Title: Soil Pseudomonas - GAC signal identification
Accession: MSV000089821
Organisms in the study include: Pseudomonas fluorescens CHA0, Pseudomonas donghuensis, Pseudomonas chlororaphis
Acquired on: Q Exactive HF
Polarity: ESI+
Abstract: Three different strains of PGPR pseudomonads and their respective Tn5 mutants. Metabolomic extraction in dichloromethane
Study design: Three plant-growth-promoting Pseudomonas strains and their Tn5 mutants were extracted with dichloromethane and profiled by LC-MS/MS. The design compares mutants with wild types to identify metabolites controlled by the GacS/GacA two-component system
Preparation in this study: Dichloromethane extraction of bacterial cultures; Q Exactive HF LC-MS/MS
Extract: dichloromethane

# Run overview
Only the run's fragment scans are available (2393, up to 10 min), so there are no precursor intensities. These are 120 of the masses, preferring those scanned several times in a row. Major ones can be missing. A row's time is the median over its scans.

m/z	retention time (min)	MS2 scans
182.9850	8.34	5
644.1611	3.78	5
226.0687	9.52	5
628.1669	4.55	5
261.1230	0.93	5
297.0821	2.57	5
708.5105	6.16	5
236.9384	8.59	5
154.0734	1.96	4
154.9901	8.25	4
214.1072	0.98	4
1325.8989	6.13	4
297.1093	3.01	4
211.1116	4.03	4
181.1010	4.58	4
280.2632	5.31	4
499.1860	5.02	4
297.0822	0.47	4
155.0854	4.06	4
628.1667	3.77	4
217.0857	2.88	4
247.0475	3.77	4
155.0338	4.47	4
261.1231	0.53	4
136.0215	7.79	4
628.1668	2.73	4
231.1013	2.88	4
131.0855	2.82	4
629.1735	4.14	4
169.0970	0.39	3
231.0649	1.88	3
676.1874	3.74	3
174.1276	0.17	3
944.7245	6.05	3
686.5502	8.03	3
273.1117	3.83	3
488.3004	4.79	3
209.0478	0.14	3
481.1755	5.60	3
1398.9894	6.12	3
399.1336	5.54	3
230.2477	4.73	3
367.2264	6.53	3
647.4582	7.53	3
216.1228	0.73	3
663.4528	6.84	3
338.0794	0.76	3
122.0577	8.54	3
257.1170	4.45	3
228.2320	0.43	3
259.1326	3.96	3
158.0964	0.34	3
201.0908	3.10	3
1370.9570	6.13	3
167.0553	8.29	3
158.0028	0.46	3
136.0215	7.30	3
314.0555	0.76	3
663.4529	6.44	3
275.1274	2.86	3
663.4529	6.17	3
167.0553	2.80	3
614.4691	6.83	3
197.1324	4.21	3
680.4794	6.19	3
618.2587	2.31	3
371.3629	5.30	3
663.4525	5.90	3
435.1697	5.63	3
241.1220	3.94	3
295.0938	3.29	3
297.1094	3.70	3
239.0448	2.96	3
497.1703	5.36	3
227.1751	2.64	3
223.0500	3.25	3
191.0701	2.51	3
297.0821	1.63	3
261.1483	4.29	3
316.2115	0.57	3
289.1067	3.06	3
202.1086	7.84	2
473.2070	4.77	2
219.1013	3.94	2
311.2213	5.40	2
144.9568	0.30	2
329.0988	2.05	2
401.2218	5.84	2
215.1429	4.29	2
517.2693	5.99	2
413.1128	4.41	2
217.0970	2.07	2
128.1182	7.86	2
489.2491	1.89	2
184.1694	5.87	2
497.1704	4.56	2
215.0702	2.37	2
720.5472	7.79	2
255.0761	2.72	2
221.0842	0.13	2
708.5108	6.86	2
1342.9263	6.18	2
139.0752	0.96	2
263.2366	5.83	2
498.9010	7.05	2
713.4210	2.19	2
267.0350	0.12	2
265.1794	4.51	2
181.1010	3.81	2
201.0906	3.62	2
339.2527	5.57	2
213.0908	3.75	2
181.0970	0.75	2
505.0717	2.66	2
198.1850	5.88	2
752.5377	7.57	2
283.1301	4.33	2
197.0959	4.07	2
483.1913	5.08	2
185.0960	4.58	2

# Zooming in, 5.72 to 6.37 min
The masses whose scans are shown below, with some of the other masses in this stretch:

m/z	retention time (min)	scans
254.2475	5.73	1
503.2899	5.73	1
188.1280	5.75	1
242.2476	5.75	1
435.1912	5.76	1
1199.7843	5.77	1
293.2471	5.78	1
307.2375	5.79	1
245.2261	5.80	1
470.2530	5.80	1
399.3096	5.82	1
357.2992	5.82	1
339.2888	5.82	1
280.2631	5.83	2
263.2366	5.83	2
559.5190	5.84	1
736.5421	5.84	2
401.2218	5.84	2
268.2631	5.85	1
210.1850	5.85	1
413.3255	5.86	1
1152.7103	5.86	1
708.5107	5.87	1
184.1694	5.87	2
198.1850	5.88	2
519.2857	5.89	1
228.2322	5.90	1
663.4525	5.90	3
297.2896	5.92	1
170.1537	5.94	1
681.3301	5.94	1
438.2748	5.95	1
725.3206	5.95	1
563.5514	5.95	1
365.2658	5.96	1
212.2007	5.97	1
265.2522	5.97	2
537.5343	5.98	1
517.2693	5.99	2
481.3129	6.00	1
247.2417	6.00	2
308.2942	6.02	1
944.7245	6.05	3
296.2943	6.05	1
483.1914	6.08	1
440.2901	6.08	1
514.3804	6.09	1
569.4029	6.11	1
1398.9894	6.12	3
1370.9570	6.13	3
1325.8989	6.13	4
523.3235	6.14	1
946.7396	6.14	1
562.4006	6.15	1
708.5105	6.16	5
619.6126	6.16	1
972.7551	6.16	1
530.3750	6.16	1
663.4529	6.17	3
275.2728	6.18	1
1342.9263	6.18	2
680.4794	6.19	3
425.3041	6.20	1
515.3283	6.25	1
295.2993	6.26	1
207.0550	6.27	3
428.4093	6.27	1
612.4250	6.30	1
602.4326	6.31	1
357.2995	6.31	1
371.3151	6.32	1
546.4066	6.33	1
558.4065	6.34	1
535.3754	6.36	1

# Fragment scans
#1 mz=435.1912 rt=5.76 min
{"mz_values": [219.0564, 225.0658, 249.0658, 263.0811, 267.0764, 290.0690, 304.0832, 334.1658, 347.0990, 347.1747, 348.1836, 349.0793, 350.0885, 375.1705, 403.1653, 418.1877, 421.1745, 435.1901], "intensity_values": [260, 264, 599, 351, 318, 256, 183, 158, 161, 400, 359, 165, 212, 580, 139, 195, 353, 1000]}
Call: Tentative composition C25H27N2O5+.
Assigned peaks:
- 225.0658 C13H9N2O2+
- 249.0658 C15H9N2O2+
- 263.0811 C16H11N2O2+
- 267.0764 C15H11N2O3+
- 290.0690 C17H10N2O3+•
- 348.1836 C22H24N2O2+•
- 375.1705 C23H23N2O3+ (loss of C2H4O2)
- 403.1653 C24H23N2O4+ (loss of CH4O)
- 435.1901 C25H27N2O5+ precursor

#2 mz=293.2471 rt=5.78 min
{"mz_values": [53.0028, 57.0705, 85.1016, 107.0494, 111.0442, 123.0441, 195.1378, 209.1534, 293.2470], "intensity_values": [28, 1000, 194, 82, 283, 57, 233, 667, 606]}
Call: C19H33O2+; most likely C19H32O2 as [M+H]+. No structure assigned.
Assigned peaks:
- 57.0705 C4H9+
- 85.1016 C6H13+
- 107.0494 C7H7O+
- 111.0442 C6H7O2+
- 123.0441 C7H7O2+
- 195.1378 C12H19O2+ (loss of C7H14)
- 209.1534 C13H21O2+ (loss of C6H12)
- 293.2470 C19H33O2+ precursor

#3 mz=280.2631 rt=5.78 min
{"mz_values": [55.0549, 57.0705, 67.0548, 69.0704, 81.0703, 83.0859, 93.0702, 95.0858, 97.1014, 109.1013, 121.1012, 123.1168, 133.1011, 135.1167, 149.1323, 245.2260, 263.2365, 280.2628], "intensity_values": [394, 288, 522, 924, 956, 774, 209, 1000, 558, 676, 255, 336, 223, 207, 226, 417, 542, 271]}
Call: A weak lead: FA 18:2 amide, C18H33NO, [M+H]+.
Assigned peaks:
- 55.0549 C4H7+
- 57.0705 C4H9+
- 67.0548 C5H7+
- 69.0704 C5H9+
- 81.0703 C6H9+
- 83.0859 C6H11+
- 93.0702 C7H9+
- 95.0858 C7H11+
- 97.1014 C7H13+
- 109.1013 C8H13+
- 121.1012 C9H13+
- 123.1168 C9H15+
- 133.1011 C10H13+
- 135.1167 C10H15+
- 149.1323 C11H17+
- 245.2260 C18H29+ (loss of H2O + NH3)
- 263.2365 C18H31O+ (loss of NH3)
- 280.2628 C18H34NO+ precursor

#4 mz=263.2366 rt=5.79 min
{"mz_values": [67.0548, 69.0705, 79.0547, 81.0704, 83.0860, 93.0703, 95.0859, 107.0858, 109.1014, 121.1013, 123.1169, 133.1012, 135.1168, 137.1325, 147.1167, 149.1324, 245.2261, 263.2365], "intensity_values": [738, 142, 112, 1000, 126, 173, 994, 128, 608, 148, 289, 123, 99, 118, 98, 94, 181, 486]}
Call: Comes out with scan 3, and together they fit one molecule, C18H33NO, as [M+H]+ there and [M+H-NH3]+ here. That would make the ion C18H31O+.
Assigned peaks:
- 67.0548 C5H7+
- 69.0705 C5H9+
- 79.0547 C6H7+
- 81.0704 C6H9+
- 83.0860 C6H11+
- 93.0703 C7H9+
- 95.0859 C7H11+
- 107.0858 C8H11+
- 109.1014 C8H13+
- 121.1013 C9H13+
- 123.1169 C9H15+
- 133.1012 C10H13+
- 135.1168 C10H15+
- 137.1325 C10H17+
- 147.1167 C11H15+
- 149.1324 C11H17+
- 245.2261 C18H29+ (loss of H2O)
- 263.2365 C18H31O+ precursor

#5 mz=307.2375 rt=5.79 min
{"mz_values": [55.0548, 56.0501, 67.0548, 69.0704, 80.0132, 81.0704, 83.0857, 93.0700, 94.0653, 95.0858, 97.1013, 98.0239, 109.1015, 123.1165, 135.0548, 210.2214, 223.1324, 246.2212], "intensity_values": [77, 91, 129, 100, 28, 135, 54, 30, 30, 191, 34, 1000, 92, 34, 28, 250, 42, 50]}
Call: Tentative composition C18H31N2O2+. Another ion of the same compound would help confirm this.
Assigned peaks:
- 55.0548 C4H7+
- 56.0501 C3H6N+
- 67.0548 C5H7+
- 69.0704 C5H9+
- 81.0704 C6H9+
- 83.0857 C6H11+
- 95.0858 C7H11+
- 98.0239 C4H4NO2+
- 109.1015 C8H13+
- 210.2214 C14H28N+ (loss of C4H3NO2)
- 246.2212 C17H28N+ (loss of CH3NO2)

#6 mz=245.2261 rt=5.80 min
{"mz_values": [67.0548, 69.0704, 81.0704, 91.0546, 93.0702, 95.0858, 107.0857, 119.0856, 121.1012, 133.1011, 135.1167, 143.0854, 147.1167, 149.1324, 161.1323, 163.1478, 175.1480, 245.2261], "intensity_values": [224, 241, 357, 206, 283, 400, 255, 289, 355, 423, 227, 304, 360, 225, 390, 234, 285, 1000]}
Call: Precursor ion composition C18H29+; no structure assigned.
Assigned peaks:
- 67.0548 C5H7+
- 69.0704 C5H9+
- 81.0704 C6H9+
- 91.0546 C7H7+
- 93.0702 C7H9+
- 95.0858 C7H11+
- 107.0857 C8H11+
- 119.0856 C9H11+
- 121.1012 C9H13+
- 133.1011 C10H13+
- 135.1167 C10H15+
- 147.1167 C11H15+ (loss of C7H14)
- 149.1324 C11H17+ (loss of C7H12)
- 161.1323 C12H17+ (loss of C6H12)
- 163.1478 C12H19+ (loss of C6H10)
- 175.1480 C13H19+ (loss of C5H10)
- 245.2261 C18H29+ precursor

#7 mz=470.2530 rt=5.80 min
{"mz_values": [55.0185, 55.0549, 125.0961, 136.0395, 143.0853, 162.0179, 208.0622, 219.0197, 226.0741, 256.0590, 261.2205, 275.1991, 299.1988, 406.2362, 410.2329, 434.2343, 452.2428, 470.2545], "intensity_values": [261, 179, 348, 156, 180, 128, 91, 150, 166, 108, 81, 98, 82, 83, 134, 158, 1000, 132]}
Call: Tentative composition C27H36NO6+.
Assigned peaks:
- 55.0185 C3H3O+
- 55.0549 C4H7+
- 125.0961 C8H13O+
- 136.0395 C7H6NO2+
- 143.0853 C11H11+
- 410.2329 C25H32NO4+ (loss of C2H4O2)
- 434.2343 C27H32NO4+ (loss of 2 H2O)
- 452.2428 C27H34NO5+ (loss of H2O)
- 470.2545 C27H36NO6+ precursor

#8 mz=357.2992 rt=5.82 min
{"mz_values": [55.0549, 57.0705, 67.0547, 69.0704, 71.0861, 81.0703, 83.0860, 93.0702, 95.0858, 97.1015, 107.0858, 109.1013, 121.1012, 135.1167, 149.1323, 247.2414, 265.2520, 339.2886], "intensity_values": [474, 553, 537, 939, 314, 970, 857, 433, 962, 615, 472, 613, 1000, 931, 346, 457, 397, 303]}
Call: A weak lead: MG 18:1, C21H40O4, [M+H]+.
Assigned peaks:
- 55.0549 C4H7+
- 57.0705 C4H9+
- 67.0547 C5H7+
- 69.0704 C5H9+
- 71.0861 C5H11+
- 81.0703 C6H9+
- 83.0860 C6H11+
- 93.0702 C7H9+
- 95.0858 C7H11+
- 97.1015 C7H13+
- 107.0858 C8H11+
- 109.1013 C8H13+
- 121.1012 C9H13+
- 135.1167 C10H15+
- 149.1323 C11H17+
- 247.2414 C18H31+
- 265.2520 C18H33O+ (loss of C3H8O3)

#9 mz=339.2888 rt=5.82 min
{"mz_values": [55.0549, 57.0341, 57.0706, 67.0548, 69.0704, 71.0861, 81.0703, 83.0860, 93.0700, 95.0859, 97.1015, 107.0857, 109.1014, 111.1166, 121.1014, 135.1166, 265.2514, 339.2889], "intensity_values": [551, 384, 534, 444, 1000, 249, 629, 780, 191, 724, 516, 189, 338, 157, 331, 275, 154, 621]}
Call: Comes out with scan 8, and together they fit one molecule, C21H40O4, as [M+H]+ there and [M+H-H2O]+ here. That would make the ion C21H39O3+.
Assigned peaks:
- 55.0549 C4H7+
- 57.0341 C3H5O+
- 57.0706 C4H9+
- 67.0548 C5H7+
- 69.0704 C5H9+
- 71.0861 C5H11+
- 81.0703 C6H9+
- 83.0860 C6H11+
- 93.0700 C7H9+
- 95.0859 C7H11+
- 97.1015 C7H13+
- 107.0857 C8H11+
- 109.1014 C8H13+
- 111.1166 C8H15+
- 121.1014 C9H13+
- 135.1166 C10H15+
- 339.2889 C21H39O3+ precursor

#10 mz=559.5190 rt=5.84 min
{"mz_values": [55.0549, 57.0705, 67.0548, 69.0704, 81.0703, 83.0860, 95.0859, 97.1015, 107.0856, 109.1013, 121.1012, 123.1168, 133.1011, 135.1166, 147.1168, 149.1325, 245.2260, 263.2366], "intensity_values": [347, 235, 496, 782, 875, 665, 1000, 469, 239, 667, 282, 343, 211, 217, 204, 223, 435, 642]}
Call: Comes out with scan 3, and together they fit one molecule, C18H33NO, as [M+H]+ there and [2M+H]+ here. The ion is then C36H67N2O2+.
Assigned peaks:
- 55.0549 C4H7+
- 57.0705 C4H9+
- 67.0548 C5H7+
- 69.0704 C5H9+
- 81.0703 C6H9+
- 83.0860 C6H11+
- 95.0859 C7H11+
- 97.1015 C7H13+
- 107.0856 C8H11+
- 109.1013 C8H13+
- 121.1012 C9H13+
- 123.1168 C9H15+
- 133.1011 C10H13+
- 135.1166 C10H15+
- 147.1168 C11H15+
- 149.1325 C11H17+
- 245.2260 C18H29+
- 263.2366 C18H31O+

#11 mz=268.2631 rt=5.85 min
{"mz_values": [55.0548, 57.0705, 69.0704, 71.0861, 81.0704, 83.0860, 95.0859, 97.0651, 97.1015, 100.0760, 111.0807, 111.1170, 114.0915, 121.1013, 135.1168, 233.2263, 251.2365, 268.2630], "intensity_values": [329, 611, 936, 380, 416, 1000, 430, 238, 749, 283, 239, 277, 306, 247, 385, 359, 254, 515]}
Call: Composition C17H34NO+; not identified further. Likely class: Fatty Acyls.
Assigned peaks:
- 55.0548 C4H7+
- 57.0705 C4H9+
- 69.0704 C5H9+
- 71.0861 C5H11+
- 81.0704 C6H9+
- 83.0860 C6H11+
- 95.0859 C7H11+
- 97.0651 C6H9O+
- 97.1015 C7H13+
- 100.0760 C5H10NO+
- 111.0807 C7H11O+
- 111.1170 C8H15+
- 114.0915 C6H12NO+
- 121.1013 C9H13+
- 135.1168 C10H15+
- 233.2263 C17H29+ (loss of H2O + NH3)
- 251.2365 C17H31O+ (loss of NH3)
- 268.2630 C17H34NO+ precursor

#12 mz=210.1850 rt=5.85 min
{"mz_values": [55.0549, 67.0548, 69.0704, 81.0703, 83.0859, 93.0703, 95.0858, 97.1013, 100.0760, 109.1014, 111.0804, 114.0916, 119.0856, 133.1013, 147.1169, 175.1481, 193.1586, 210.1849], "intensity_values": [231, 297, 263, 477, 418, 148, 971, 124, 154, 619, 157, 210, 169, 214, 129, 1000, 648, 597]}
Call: Composition C13H24NO+; not identified further.
Assigned peaks:
- 55.0549 C4H7+
- 67.0548 C5H7+
- 69.0704 C5H9+
- 81.0703 C6H9+
- 83.0859 C6H11+
- 93.0703 C7H9+
- 95.0858 C7H11+
- 97.1013 C7H13+
- 100.0760 C5H10NO+
- 109.1014 C8H13+
- 111.0804 C7H11O+ (loss of C6H13N)
- 114.0916 C6H12NO+ (loss of C7H12)
- 133.1013 C10H13+
- 147.1169 C11H15+
- 175.1481 C13H19+ (loss of H2O + NH3)
- 193.1586 C13H21O+ (loss of NH3)
- 210.1849 C13H24NO+ precursor

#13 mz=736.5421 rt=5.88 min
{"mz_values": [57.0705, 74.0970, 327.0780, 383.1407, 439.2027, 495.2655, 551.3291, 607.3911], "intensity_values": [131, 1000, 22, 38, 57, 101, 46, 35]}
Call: By mass alone: 74.0970 C4H12N+. Formula candidates: C46H75NO4P+, score 0.18. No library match.

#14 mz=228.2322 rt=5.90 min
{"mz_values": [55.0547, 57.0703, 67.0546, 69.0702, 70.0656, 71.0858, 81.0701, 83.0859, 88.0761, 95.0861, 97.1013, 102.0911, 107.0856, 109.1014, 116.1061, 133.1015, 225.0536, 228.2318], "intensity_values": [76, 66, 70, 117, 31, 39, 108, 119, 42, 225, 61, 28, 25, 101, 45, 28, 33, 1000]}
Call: C14H30NO+; most likely C14H29NO as [M+H]+. No structure assigned.
Assigned peaks:
- 55.0547 C4H7+
- 57.0703 C4H9+
- 67.0546 C5H7+
- 69.0702 C5H9+
- 70.0656 C4H8N+
- 71.0858 C5H11+
- 81.0701 C6H9+
- 83.0859 C6H11+
- 88.0761 C4H10NO+
- 95.0861 C7H11+
- 97.1013 C7H13+
- 102.0911 C5H12NO+
- 107.0856 C8H11+
- 109.1014 C8H13+
- 228.2318 C14H30NO+ precursor

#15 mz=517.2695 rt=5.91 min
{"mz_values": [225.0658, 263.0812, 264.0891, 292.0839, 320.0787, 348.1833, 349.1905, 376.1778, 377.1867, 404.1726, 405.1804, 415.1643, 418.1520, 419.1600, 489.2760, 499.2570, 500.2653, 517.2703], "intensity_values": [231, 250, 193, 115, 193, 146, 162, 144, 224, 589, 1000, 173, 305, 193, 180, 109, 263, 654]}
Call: Level 4: C31H36N2O5 | [M+H]+.
Assigned peaks:
- 225.0658 C13H9N2O2+
- 263.0812 C16H11N2O2+
- 264.0891 C16H12N2O2+•
- 292.0839 C17H12N2O3+•
- 320.0787 C18H12N2O4+•
- 348.1833 C22H24N2O2+•
- 349.1905 C22H25N2O2+
- 376.1778 C23H24N2O3+•
- 377.1867 C23H25N2O3+
- 404.1726 C24H24N2O4+•
- 405.1804 C24H25N2O4+
- 418.1520 C24H22N2O5+•
- 419.1600 C24H23N2O5+ (loss of C7H14)
- 489.2760 C30H37N2O4+ (loss of CO)
- 517.2703 C31H37N2O5+ precursor

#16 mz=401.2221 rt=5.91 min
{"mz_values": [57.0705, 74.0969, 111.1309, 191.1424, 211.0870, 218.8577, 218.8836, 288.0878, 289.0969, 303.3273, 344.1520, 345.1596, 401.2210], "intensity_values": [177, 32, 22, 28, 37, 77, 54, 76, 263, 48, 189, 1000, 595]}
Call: Mass differences fit C4H8 to 345.1596. Formula candidates: C26H29N2O2+, score 0.88. If right, neutral C26H28N2O2, [M+H]+. If C26H29N2O2+: assigned product ions: 345.1596 C22H21N2O2+, 289.0969 C18H13N2O2+, 57.0705 C4H9+. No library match.

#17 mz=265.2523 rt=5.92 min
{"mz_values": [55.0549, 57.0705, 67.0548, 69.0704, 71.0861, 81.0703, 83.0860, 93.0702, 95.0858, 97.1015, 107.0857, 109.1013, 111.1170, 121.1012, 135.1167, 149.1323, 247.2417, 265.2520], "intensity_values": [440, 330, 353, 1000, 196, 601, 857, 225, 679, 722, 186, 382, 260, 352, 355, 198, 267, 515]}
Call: Composition C18H33O+; not identified further.
Assigned peaks:
- 55.0549 C4H7+
- 57.0705 C4H9+
- 67.0548 C5H7+
- 69.0704 C5H9+
- 71.0861 C5H11+
- 81.0703 C6H9+
- 83.0860 C6H11+
- 93.0702 C7H9+
- 95.0858 C7H11+
- 97.1015 C7H13+
- 107.0857 C8H11+
- 109.1013 C8H13+
- 111.1170 C8H15+
- 121.1012 C9H13+
- 135.1167 C10H15+
- 149.1323 C11H17+
- 247.2417 C18H31+ (loss of H2O)
- 265.2520 C18H33O+ precursor

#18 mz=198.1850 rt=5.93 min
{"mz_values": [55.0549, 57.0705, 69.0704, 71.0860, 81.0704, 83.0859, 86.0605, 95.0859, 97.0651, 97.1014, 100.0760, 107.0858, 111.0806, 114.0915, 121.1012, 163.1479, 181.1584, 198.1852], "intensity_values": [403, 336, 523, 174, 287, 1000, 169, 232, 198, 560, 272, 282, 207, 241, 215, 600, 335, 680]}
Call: Composition C12H24NO+; not identified further. Likely class: Fatty Acyls.
Chance of each structure for C12H25NO2 [M+H-H2O]+:
- 0.07 3-hydroxydodecanamide, CCCCCCCCCC(O)CC(N)=O
- 0.03 CCCCCCC(O)CCCCC(N)=O (in silico)
- 0.90 not listed
Assigned peaks:
- 55.0549 C4H7+
- 57.0705 C4H9+
- 69.0704 C5H9+
- 71.0860 C5H11+
- 81.0704 C6H9+
- 83.0859 C6H11+
- 86.0605 C4H8NO+
- 95.0859 C7H11+
- 97.0651 C6H9O+
- 97.1014 C7H13+
- 100.0760 C5H10NO+ (loss of C7H14)
- 107.0858 C8H11+
- 111.0806 C7H11O+ (loss of C5H13N)
- 114.0915 C6H12NO+ (loss of C6H12)
- 121.1012 C9H13+
- 163.1479 C12H19+ (loss of H2O + NH3)
- 181.1584 C12H21O+ (loss of NH3)
- 198.1852 C12H24NO+ precursor

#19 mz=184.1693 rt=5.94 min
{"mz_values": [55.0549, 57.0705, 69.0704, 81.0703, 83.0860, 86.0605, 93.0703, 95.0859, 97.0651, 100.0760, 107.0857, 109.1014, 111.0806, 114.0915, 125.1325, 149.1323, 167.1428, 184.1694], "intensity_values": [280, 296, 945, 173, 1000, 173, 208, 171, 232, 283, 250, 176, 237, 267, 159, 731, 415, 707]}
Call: Composition C11H22NO+; not identified further.
Chance of each structure for C11H23NO2 [M+H-H2O]+:
- 0.23 3-hydroxyundecanamide, CCCCCCCCC(O)CC(N)=O
- 0.77 not listed
Assigned peaks:
- 55.0549 C4H7+
- 57.0705 C4H9+
- 69.0704 C5H9+
- 81.0703 C6H9+
- 83.0860 C6H11+
- 86.0605 C4H8NO+ (loss of C7H14)
- 93.0703 C7H9+
- 95.0859 C7H11+ (loss of C4H11NO)
- 97.0651 C6H9O+ (loss of C5H13N)
- 100.0760 C5H10NO+ (loss of C6H12)
- 107.0857 C8H11+
- 109.1014 C8H13+ (loss of C3H9NO)
- 111.0806 C7H11O+ (loss of C4H11N)
- 114.0915 C6H12NO+ (loss of C5H10)
- 125.1325 C9H17+ (loss of C2H5NO)
- 149.1323 C11H17+ (loss of H2O + NH3)
- 167.1428 C11H19O+ (loss of NH3)
- 184.1694 C11H22NO+ precursor

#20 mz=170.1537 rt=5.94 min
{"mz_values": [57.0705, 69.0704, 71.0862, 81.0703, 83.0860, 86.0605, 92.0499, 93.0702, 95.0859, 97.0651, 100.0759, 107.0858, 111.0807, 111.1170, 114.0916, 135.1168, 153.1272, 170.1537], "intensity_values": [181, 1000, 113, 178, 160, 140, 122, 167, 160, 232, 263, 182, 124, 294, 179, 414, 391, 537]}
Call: Composition C10H20NO+; not identified further.
Assigned peaks:
- 57.0705 C4H9+
- 69.0704 C5H9+
- 71.0862 C5H11+ (loss of C5H9NO)
- 81.0703 C6H9+ (loss of C4H11NO)
- 83.0860 C6H11+ (loss of C4H9NO)
- 86.0605 C4H8NO+ (loss of C6H12)
- 93.0702 C7H9+
- 95.0859 C7H11+ (loss of C3H9NO)
- 97.0651 C6H9O+ (loss of C4H11N)
- 100.0759 C5H10NO+ (loss of C5H10)
- 107.0858 C8H11+
- 111.0807 C7H11O+ (loss of C3H9N)
- 111.1170 C8H15+ (loss of C2H5NO)
- 114.0916 C6H12NO+ (loss of C4H8)
- 135.1168 C10H15+ (loss of H2O + NH3)
- 153.1272 C10H17O+ (loss of NH3)
- 170.1537 C10H20NO+ precursor

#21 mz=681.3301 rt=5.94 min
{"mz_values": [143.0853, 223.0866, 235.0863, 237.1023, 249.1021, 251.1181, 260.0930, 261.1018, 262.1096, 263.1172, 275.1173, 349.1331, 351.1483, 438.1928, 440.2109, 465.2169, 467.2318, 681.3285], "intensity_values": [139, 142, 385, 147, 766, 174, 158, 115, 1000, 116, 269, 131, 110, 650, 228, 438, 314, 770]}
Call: By mass alone: 143.0853 C11H11+. No formula scored well. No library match.

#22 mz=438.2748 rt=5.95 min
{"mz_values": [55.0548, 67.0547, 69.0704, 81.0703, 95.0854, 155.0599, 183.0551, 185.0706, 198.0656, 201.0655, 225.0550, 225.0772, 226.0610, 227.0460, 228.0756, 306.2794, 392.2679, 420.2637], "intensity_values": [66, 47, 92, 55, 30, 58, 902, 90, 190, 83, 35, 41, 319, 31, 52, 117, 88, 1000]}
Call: Tentative composition C26H36N3O3+.
Assigned peaks:
- 55.0548 C4H7+
- 67.0547 C5H7+
- 69.0704 C5H9+
- 81.0703 C6H9+
- 155.0599 C10H7N2+
- 183.0551 C11H7N2O+
- 185.0706 C11H9N2O+
- 198.0656 C11H8N3O+
- 201.0655 C11H9N2O2+
- 226.0610 C12H8N3O2+

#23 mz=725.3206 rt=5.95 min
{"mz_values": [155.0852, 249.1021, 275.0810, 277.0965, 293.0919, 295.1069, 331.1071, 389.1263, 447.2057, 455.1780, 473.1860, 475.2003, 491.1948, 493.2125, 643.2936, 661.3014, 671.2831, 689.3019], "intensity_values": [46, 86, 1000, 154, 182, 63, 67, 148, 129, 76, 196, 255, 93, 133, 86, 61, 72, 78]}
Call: Formula candidates: C37H49N4O9S+, score 0.25. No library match.

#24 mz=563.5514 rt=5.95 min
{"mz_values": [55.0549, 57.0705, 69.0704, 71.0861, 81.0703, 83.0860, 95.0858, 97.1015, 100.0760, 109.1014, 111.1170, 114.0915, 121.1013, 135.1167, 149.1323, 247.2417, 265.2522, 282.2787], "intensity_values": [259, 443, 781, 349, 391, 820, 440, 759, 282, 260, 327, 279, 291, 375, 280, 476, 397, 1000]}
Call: Composition C36H71N2O2+; not identified further. Likely class: Fatty Acyls.
Assigned peaks:
- 55.0549 C4H7+
- 57.0705 C4H9+
- 69.0704 C5H9+
- 71.0861 C5H11+
- 81.0703 C6H9+
- 83.0860 C6H11+
- 95.0858 C7H11+
- 97.1015 C7H13+
- 100.0760 C5H10NO+
- 109.1014 C8H13+
- 111.1170 C8H15+
- 114.0915 C6H12NO+
- 121.1013 C9H13+
- 135.1167 C10H15+
- 149.1323 C11H17+
- 247.2417 C18H31+
- 265.2522 C18H33O+
- 282.2787 C18H36NO+

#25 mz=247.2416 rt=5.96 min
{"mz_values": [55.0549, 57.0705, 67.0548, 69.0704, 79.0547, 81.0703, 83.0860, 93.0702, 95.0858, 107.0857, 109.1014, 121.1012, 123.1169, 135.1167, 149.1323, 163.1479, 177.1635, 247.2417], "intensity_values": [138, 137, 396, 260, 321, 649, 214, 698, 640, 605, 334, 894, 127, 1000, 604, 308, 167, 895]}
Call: Composition C18H31+; not identified further.
Assigned peaks:
- 55.0549 C4H7+
- 57.0705 C4H9+
- 67.0548 C5H7+
- 69.0704 C5H9+
- 79.0547 C6H7+
- 81.0703 C6H9+
- 83.0860 C6H11+
- 93.0702 C7H9+
- 95.0858 C7H11+
- 107.0857 C8H11+
- 109.1014 C8H13+
- 121.1012 C9H13+
- 123.1169 C9H15+
- 135.1167 C10H15+
- 149.1323 C11H17+ (loss of C7H14)
- 163.1479 C12H19+ (loss of C6H12)
- 177.1635 C13H21+ (loss of C5H10)
- 247.2417 C18H31+ precursor

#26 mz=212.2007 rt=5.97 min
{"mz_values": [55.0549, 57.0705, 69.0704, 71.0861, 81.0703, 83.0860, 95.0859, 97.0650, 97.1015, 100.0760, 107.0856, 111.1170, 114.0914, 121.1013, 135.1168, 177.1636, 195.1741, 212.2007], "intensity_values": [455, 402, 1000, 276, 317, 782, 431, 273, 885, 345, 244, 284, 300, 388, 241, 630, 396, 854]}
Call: Composition C13H26NO+; not identified further.
Assigned peaks:
- 55.0549 C4H7+
- 57.0705 C4H9+
- 69.0704 C5H9+
- 71.0861 C5H11+
- 81.0703 C6H9+
- 83.0860 C6H11+
- 95.0859 C7H11+
- 97.0650 C6H9O+
- 97.1015 C7H13+
- 100.0760 C5H10NO+
- 107.0856 C8H11+
- 111.1170 C8H15+
- 114.0914 C6H12NO+ (loss of C7H14)
- 135.1168 C10H15+
- 177.1636 C13H21+ (loss of H2O + NH3)
- 195.1741 C13H23O+ (loss of NH3)
- 212.2007 C13H26NO+ precursor

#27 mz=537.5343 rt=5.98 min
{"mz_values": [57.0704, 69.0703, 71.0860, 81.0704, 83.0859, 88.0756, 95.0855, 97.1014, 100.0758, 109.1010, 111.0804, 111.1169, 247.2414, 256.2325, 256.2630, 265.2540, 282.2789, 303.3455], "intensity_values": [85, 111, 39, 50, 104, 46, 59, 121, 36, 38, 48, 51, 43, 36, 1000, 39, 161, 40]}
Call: Composition C34H69N2O2+; not identified further.
Assigned peaks:
- 57.0704 C4H9+
- 69.0703 C5H9+
- 81.0704 C6H9+
- 83.0859 C6H11+
- 88.0756 C4H10NO+
- 95.0855 C7H11+
- 97.1014 C7H13+
- 111.0804 C7H11O+
- 111.1169 C8H15+
- 247.2414 C18H31+
- 256.2630 C16H34NO+
- 282.2789 C18H36NO+

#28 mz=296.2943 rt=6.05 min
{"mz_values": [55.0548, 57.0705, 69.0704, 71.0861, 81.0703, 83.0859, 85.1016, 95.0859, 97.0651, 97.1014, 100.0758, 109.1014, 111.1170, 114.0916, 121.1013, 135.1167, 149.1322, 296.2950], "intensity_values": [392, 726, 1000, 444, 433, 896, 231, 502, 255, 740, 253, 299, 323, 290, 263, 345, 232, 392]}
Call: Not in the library, but it fragments like FA 18:1 amide offset by +14.0157 = +CH2. Ion C19H38NO+, neutral C19H37NO. Probably one more CH2 (methylated form or homolog); the site is not known.
Assigned peaks:
- 55.0548 C4H7+
- 57.0705 C4H9+
- 69.0704 C5H9+
- 71.0861 C5H11+
- 81.0703 C6H9+
- 83.0859 C6H11+
- 85.1016 C6H13+
- 95.0859 C7H11+
- 97.0651 C6H9O+
- 97.1014 C7H13+
- 100.0758 C5H10NO+
- 109.1014 C8H13+
- 111.1170 C8H15+
- 114.0916 C6H12NO+
- 121.1013 C9H13+
- 135.1167 C10H15+
- 149.1322 C11H17+
- 296.2950 C19H38NO+ precursor

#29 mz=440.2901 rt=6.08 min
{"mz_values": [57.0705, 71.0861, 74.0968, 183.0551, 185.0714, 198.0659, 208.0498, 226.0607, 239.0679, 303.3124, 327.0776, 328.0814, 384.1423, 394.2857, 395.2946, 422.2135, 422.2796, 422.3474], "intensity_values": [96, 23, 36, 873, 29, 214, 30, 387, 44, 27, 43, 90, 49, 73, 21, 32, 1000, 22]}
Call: Composition C26H38N3O3+; not identified further.
Assigned peaks:
- 57.0705 C4H9+
- 183.0551 C11H7N2O+
- 198.0659 C11H8N3O+
- 226.0607 C12H8N3O2+
- 394.2857 C25H36N3O+ (loss of CH2O2)
- 422.2796 C26H36N3O2+ (loss of H2O)

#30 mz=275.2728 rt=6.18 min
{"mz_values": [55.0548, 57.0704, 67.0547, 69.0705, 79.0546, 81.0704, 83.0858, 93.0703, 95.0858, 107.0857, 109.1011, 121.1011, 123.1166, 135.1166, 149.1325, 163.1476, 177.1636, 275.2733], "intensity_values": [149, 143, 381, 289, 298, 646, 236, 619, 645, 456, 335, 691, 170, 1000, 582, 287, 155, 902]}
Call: Composition C20H35+; not identified further.
Assigned peaks:
- 55.0548 C4H7+
- 57.0704 C4H9+
- 67.0547 C5H7+
- 69.0705 C5H9+
- 79.0546 C6H7+
- 81.0704 C6H9+
- 83.0858 C6H11+
- 93.0703 C7H9+
- 95.0858 C7H11+
- 107.0857 C8H11+
- 109.1011 C8H13+
- 121.1011 C9H13+
- 123.1166 C9H15+
- 135.1166 C10H15+
- 149.1325 C11H17+
- 163.1476 C12H19+
- 177.1636 C13H21+ (loss of C7H14)
- 275.2733 C20H35+ precursor

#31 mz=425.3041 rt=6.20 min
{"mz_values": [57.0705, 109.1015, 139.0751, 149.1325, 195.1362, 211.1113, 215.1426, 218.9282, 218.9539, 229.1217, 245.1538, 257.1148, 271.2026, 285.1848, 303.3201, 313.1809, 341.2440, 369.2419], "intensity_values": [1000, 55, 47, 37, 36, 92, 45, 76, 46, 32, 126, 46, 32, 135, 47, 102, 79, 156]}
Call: Composition C28H41O3+; not identified further.
Assigned peaks:
- 57.0705 C4H9+
- 109.1015 C8H13+
- 139.0751 C8H11O2+
- 211.1113 C15H15O+
- 215.1426 C15H19O+
- 245.1538 C16H21O2+
- 285.1848 C19H25O2+
- 313.1809 C20H25O3+
- 369.2419 C24H33O3+ (loss of C4H8)

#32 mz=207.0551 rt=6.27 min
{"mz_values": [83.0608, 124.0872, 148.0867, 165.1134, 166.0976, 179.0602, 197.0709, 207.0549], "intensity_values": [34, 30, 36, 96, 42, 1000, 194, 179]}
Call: Likely phenazine-1-carboxylic acid, O=C(O)c1cccc2nc3ccccc3nc12 (C13H8N2O2, [M+H-H2O]+). Likely class: Diazanaphthalenes. This scan alone may not settle the call.
Chance of each structure for C13H8N2O2 [M+H-H2O]+:
- 0.81 phenazine-1-carboxylic acid, O=C(O)c1cccc2nc3ccccc3nc12
- 0.07 phenazin-1-yl formate, O=COc1cccc2nc3ccccc3nc12
- 0.12 not listed
Assigned peaks:
- 179.0602 C12H7N2+ (loss of CO)
- 207.0549 C13H7N2O+ precursor

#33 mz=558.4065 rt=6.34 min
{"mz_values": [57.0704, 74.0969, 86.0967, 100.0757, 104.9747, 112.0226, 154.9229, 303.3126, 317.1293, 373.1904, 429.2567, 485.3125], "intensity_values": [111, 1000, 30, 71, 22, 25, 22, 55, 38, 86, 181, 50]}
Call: By mass alone: 100.0757 C5H10NO+, 74.0969 C4H12N+, 57.0704 C4H9+. Formula candidates: C34H57NO3P+, score 0.17. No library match.

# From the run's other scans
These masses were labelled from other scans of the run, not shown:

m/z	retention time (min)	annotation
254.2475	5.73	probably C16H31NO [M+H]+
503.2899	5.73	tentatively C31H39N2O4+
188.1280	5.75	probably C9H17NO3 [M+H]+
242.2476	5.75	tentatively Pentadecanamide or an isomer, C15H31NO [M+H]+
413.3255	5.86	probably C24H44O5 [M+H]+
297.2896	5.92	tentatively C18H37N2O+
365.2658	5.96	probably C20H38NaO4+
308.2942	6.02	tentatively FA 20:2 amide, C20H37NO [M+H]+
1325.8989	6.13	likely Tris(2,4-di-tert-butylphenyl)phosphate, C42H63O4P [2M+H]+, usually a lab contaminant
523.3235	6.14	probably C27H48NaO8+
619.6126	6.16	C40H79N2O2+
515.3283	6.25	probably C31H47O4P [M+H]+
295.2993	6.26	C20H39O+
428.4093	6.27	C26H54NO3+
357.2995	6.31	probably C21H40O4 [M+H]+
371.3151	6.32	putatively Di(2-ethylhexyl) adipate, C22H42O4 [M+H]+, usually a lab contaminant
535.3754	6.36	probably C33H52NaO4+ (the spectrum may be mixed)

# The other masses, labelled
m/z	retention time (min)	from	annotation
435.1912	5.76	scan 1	tentatively C25H27N2O5+
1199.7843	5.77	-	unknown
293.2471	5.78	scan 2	probably C19H32O2 [M+H]+
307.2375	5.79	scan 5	tentatively C18H31N2O2+
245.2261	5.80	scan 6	C18H29+
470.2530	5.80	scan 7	tentatively C27H36NO6+
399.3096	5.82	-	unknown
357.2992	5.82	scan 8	tentatively MG 18:1, C21H40O4 [M+H]+
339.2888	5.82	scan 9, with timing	probably [M+H-H2O]+ of the molecule that gives 357.2992 (tentatively MG 18:1)
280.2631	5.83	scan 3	tentatively FA 18:2 amide, C18H33NO [M+H]+
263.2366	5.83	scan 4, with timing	probably [M+H-NH3]+ of the molecule that gives 280.2631 (tentatively FA 18:2 amide)
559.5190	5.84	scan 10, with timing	probably [2M+H]+ of the molecule that gives 280.2631 (tentatively FA 18:2 amide)
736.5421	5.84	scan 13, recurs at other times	unknown (perhaps background, or a peak's tail)
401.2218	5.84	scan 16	unknown
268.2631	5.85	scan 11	C17H34NO+
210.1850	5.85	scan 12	C13H24NO+
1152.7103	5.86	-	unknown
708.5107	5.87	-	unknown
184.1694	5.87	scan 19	C11H22NO+
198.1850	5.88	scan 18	C12H24NO+
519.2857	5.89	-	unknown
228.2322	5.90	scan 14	probably C14H29NO [M+H]+
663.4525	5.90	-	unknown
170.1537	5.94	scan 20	C10H20NO+
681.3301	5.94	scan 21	unknown
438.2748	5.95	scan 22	tentatively C26H36N3O3+
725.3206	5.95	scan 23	unknown
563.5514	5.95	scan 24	C36H71N2O2+
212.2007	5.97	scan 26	C13H26NO+
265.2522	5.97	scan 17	C18H33O+
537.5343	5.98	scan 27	C34H69N2O2+
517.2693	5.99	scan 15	probably C31H36N2O5 [M+H]+
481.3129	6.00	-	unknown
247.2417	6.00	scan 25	C18H31+
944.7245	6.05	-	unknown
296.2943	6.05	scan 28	C19H38NO+
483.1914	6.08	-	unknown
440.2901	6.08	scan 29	C26H38N3O3+
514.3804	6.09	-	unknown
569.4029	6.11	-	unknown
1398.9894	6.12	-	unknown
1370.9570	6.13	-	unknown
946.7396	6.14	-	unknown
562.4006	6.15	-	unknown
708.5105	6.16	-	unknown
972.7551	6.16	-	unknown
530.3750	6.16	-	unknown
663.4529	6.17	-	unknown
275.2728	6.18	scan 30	C20H35+
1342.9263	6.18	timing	probably [2M+NH4]+ of the molecule that gives 1325.8989 (likely Tris(2,4-di-tert-butylphenyl)phosphate), usually a lab contaminant
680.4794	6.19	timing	probably [M+NH4]+ of the molecule that gives 1325.8989 (likely Tris(2,4-di-tert-butylphenyl)phosphate), usually a lab contaminant
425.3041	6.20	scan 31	C28H41O3+
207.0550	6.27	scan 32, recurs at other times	likely phenazine-1-carboxylic acid, C13H8N2O2 [M+H-H2O]+ (perhaps background, or a peak's tail)
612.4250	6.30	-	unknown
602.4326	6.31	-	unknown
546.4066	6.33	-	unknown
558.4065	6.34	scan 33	unknown

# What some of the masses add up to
- At 5.82 min, 2 masses probably come from one molecule, tentatively MG 18:1 (C21H40O4): 357.2992 [M+H]+ and 339.2888 [M+H-H2O]+.
- At 5.83 min, 3 masses probably come from one molecule, tentatively FA 18:2 amide (C18H33NO): 280.2631 [M+H]+, 559.5190 [2M+H]+ and 263.2366 [M+H-NH3]+.
- At 6.13 min, 3 masses probably come from one molecule, likely Tris(2,4-di-tert-butylphenyl)phosphate (C42H63O4P), usually a lab contaminant: 1325.8989 [2M+H]+, 680.4794 [M+NH4]+ and 1342.9263 [2M+NH4]+.